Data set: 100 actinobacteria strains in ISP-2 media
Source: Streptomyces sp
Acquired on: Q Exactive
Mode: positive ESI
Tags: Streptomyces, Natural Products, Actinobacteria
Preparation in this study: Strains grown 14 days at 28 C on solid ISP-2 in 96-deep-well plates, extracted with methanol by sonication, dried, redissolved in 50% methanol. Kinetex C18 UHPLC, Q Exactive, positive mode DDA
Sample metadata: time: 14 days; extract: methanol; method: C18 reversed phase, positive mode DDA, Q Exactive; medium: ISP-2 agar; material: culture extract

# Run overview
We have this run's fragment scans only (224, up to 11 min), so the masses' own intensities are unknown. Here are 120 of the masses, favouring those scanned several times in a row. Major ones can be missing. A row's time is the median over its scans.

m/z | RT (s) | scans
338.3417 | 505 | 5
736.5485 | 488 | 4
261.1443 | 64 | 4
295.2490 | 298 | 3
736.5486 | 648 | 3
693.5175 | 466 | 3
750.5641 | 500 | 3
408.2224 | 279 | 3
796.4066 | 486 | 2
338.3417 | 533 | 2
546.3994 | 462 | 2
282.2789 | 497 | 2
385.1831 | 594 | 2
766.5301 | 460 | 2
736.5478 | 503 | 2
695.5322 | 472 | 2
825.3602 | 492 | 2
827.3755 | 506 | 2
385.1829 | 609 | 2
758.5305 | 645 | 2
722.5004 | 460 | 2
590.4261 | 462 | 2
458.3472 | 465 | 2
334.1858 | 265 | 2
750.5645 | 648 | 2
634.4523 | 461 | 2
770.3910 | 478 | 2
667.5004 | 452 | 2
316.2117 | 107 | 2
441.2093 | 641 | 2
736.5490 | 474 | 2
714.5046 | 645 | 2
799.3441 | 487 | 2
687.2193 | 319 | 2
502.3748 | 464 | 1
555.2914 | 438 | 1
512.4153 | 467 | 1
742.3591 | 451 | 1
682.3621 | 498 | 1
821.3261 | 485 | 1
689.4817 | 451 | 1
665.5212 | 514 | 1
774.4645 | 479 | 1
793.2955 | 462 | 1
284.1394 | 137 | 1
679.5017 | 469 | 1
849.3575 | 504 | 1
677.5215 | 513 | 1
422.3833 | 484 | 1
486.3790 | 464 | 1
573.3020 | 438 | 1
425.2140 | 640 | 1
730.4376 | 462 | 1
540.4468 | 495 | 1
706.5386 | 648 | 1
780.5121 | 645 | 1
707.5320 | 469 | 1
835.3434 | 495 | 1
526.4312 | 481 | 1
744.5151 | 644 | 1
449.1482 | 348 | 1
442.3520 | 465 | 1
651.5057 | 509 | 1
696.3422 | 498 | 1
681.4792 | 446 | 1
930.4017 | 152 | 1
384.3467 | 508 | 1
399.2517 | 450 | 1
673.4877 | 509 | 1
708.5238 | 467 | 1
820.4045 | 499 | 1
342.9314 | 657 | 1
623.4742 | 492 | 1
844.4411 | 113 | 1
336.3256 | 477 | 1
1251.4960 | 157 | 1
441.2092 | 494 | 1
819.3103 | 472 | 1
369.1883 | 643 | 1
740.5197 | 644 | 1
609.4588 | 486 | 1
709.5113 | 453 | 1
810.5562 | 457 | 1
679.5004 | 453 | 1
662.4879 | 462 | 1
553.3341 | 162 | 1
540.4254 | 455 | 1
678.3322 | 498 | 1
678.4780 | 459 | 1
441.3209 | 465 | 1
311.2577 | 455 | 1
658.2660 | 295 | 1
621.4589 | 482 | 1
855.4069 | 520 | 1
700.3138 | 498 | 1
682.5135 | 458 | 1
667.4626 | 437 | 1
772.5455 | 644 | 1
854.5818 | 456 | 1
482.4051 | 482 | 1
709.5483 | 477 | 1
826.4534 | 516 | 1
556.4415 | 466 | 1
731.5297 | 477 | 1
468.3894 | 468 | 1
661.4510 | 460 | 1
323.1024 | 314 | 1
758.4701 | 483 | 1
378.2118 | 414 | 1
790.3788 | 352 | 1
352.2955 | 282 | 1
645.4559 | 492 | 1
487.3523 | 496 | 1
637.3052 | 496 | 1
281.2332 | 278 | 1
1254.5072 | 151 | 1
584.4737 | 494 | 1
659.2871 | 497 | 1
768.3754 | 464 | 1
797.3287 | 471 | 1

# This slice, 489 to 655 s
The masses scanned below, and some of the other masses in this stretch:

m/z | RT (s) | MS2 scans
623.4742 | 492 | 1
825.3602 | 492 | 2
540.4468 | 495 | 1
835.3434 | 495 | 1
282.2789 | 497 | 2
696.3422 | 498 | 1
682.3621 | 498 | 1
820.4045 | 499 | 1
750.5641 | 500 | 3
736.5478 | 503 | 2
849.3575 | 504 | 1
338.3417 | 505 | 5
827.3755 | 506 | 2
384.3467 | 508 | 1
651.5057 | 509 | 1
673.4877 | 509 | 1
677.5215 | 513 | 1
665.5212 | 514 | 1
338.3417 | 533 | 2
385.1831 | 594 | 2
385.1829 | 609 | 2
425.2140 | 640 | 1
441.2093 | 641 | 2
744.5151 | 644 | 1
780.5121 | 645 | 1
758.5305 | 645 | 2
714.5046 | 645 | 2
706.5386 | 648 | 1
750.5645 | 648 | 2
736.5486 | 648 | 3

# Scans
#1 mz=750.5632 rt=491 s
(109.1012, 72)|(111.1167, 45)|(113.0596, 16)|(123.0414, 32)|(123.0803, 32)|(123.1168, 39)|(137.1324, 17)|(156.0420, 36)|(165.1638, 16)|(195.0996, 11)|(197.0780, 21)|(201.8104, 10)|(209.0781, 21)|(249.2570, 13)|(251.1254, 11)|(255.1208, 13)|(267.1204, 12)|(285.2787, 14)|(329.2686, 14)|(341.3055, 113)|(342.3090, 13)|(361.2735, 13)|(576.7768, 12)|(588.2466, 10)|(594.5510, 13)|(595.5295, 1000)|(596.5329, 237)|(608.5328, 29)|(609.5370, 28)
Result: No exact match. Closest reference: PC 30:0 ([M+H]+ 706.5381), shifted by +44.0262 (+C2H4O). Ion C40H81NO9P+, neutral C40H80NO9P. Treat the relationship as a lead only.

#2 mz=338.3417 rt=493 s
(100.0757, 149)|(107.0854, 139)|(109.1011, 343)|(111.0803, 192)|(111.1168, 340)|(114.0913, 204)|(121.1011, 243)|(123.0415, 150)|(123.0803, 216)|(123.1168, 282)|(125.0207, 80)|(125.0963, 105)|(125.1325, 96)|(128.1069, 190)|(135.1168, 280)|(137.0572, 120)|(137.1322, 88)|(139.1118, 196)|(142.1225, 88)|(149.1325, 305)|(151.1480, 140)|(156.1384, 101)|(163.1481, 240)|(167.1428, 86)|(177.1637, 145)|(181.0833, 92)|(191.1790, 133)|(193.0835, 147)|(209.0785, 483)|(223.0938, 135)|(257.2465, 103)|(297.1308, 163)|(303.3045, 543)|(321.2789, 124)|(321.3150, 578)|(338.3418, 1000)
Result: A weak lead: FA 22:1 amide, C22H43NO, [M+H]+.

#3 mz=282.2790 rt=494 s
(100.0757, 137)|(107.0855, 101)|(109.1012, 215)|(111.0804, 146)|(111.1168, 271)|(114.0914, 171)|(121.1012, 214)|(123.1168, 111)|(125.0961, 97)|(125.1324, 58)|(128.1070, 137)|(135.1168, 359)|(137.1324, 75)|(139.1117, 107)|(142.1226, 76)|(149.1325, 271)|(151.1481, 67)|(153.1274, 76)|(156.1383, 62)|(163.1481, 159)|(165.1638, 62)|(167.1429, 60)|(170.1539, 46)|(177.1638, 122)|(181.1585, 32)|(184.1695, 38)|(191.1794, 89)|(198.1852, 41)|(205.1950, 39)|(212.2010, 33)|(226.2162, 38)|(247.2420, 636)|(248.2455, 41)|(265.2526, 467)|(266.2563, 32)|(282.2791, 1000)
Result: A weak lead: FA 18:1 amide, C18H35NO, [M+H]+.

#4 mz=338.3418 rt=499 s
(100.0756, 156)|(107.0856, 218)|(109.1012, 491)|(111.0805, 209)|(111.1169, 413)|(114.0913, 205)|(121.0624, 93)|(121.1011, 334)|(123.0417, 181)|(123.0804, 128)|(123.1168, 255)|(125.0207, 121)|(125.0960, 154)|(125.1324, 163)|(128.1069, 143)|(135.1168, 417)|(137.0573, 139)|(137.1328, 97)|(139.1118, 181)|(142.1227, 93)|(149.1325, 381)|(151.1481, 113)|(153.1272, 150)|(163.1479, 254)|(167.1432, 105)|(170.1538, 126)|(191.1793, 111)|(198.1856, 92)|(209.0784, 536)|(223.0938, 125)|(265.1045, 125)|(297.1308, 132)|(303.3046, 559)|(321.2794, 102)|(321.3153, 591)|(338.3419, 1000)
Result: Assigned product ions: 321.3153 C22H41O+, 303.3046 C22H39+. A weak lead: FA 22:1 amide, C22H43NO, [M+H]+.

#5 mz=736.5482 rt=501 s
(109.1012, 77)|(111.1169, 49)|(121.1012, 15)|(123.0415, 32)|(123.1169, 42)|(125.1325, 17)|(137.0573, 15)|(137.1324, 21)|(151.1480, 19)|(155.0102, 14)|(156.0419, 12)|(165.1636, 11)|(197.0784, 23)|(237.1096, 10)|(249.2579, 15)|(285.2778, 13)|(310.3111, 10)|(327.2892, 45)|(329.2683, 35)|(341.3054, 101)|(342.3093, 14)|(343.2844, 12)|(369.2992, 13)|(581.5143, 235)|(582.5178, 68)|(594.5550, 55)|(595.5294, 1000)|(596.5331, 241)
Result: Ion formula C39H79NO9P+; adduct and structure open.

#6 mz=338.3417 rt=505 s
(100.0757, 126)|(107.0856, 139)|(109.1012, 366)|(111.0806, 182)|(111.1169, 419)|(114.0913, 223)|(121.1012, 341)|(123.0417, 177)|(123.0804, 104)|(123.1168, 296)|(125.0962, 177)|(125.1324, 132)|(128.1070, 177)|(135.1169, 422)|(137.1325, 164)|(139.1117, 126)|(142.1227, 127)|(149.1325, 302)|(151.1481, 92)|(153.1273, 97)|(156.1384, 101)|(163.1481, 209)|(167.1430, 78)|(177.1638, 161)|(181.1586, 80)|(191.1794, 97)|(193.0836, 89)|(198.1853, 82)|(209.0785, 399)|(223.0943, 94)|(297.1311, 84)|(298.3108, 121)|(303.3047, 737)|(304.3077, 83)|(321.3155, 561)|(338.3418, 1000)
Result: [M+H]+ of C22H43NO. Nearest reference: FA 22:1 amide; the fit is partial. Double-bond position and branching are not determined.

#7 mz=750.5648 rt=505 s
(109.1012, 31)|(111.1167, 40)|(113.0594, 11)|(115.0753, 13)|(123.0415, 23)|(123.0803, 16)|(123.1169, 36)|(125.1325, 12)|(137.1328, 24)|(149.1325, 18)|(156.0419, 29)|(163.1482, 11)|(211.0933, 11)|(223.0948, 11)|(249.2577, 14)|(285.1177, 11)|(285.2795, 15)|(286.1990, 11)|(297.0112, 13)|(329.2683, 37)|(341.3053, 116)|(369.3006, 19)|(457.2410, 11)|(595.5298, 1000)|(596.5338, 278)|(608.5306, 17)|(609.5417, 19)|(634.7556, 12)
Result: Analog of PC 30:0; mass difference +44.0262, +C2H4O. Formula C40H80NO9P, [M+H]+. The formula is firmer than the structure.

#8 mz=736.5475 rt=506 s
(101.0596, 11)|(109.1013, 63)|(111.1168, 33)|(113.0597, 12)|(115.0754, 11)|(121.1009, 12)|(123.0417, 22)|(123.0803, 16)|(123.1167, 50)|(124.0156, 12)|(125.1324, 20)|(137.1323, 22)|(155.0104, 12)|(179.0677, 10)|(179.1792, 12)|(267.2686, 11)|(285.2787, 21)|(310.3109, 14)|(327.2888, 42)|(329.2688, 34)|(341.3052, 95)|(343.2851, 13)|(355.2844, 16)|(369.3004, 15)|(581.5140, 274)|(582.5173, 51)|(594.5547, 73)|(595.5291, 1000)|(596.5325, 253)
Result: Best ion formula, uncertain: C39H79NO9P+. Class: Glycerophospholipids.

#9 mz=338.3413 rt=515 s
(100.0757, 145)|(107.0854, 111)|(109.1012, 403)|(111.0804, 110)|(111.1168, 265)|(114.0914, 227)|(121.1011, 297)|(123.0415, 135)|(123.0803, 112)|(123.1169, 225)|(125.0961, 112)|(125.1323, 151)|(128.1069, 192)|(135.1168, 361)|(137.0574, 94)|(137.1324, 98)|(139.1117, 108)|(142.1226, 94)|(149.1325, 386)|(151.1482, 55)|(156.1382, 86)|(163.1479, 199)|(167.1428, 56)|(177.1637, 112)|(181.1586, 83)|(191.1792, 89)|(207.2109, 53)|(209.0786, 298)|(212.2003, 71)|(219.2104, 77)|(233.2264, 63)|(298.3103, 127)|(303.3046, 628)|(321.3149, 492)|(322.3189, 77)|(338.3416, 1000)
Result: Assigned ions: 321.3149 C22H41O+, 303.3046 C22H39+. [M+H]+ of C22H43NO. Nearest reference: FA 22:1 amide; the fit is partial. (fatty acid amide)

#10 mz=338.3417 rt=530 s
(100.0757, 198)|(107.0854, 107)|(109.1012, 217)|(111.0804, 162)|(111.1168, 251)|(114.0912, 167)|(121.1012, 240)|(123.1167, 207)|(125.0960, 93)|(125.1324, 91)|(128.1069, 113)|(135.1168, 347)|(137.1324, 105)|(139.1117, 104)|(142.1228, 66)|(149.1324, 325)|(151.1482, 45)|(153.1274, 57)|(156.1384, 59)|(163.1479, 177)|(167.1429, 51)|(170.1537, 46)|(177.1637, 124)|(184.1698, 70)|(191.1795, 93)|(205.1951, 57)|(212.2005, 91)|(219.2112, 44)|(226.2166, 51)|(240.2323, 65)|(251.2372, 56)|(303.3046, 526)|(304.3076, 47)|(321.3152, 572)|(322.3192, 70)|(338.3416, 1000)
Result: C22H43NO, [M+H]+: FA 22:1 amide or an isomer (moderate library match).

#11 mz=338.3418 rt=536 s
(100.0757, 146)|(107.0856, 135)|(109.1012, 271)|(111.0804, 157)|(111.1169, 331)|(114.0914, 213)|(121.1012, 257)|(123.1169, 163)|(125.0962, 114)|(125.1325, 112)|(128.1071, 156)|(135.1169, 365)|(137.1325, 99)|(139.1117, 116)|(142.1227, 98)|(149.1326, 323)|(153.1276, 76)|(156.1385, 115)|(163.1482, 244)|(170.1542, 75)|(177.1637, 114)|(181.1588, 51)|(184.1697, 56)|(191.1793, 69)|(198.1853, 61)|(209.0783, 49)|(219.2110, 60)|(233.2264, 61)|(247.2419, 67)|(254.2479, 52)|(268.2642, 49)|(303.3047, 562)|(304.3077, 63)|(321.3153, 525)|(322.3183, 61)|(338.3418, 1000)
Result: [M+H]+ of FA 22:1 amide, C22H43NO; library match, given at the level the spectrum supports.

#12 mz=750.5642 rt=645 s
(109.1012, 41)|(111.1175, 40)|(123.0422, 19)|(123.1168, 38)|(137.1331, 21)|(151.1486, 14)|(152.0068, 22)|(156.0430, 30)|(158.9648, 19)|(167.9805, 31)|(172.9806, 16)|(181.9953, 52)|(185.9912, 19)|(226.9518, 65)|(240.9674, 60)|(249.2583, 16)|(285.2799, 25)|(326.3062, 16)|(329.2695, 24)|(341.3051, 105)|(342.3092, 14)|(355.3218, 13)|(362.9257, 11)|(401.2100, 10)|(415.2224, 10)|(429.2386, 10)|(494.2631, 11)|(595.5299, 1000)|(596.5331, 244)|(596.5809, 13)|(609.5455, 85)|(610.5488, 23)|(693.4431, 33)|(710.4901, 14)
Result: Best ion formula, uncertain: C40H81NO9P+.

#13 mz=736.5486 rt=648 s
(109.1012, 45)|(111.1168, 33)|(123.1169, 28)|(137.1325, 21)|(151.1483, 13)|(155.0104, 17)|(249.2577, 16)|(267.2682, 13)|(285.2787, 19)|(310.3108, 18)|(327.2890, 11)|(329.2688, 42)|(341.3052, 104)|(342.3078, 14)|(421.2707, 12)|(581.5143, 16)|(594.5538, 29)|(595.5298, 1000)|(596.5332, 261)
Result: Peaks explained: 595.5298 C37H71O5+, 341.3052 C21H41O3+. Ion formula C39H79NO9P+; adduct and structure open.

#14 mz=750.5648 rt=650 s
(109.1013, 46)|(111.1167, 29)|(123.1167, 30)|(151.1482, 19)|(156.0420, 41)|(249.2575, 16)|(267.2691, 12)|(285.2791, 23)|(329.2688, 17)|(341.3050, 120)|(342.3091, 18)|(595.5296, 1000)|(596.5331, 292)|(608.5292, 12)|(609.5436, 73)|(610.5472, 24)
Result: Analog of PC 30:0; mass difference +44.0262, +C2H4O. Ion C40H81NO9P+, neutral C40H80NO9P. Treat the relationship as a lead only.

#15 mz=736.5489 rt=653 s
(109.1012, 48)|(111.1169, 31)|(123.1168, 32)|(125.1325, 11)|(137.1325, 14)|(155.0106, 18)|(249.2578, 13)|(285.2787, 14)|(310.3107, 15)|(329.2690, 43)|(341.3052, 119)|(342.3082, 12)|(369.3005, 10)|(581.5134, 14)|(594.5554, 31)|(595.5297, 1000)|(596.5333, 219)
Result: Ion formula C39H79NO9P+; adduct and structure open. Class: Glycerophospholipids.

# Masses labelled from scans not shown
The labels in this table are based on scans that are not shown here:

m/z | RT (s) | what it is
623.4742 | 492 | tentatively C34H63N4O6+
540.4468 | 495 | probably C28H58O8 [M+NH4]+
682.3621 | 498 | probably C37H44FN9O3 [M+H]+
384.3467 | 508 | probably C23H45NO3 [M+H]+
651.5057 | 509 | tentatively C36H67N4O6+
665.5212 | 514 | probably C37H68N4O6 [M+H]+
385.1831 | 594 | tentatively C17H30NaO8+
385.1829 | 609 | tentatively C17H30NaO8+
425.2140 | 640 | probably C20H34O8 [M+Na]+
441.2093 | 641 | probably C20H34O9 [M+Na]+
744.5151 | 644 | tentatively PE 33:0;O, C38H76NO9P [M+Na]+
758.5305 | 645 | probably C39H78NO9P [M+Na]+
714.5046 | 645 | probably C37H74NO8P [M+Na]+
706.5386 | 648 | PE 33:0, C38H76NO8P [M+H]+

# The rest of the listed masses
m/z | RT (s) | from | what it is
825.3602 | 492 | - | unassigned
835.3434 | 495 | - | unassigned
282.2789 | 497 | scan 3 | tentatively FA 18:1 amide, C18H35NO [M+H]+, usually a lab contaminant
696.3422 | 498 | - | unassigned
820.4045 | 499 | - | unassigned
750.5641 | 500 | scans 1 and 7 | probably C40H80NO9P [M+H]+
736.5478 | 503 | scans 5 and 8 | C39H79NO9P+
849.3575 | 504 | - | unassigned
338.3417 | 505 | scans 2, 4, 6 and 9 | tentatively FA 22:1 amide, C22H43NO [M+H]+, usually a lab contaminant
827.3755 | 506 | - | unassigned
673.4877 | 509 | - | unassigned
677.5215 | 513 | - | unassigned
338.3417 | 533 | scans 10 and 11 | putatively FA 22:1 amide, C22H43NO [M+H]+, usually a lab contaminant
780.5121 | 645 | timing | probably [M+2Na-H]+ of the molecule that gives 758.5305 (C39H78NO9P)
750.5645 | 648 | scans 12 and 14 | tentatively C40H81NO9P+
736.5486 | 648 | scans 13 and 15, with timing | probably [M+H]+ of the molecule that gives 758.5305 (C39H78NO9P)

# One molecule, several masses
- At 645 s, 3 masses probably come from one molecule, C39H78NO9P: 758.5305 [M+Na]+, 736.5486 [M+H]+ and 780.5121 [M+2Na-H]+.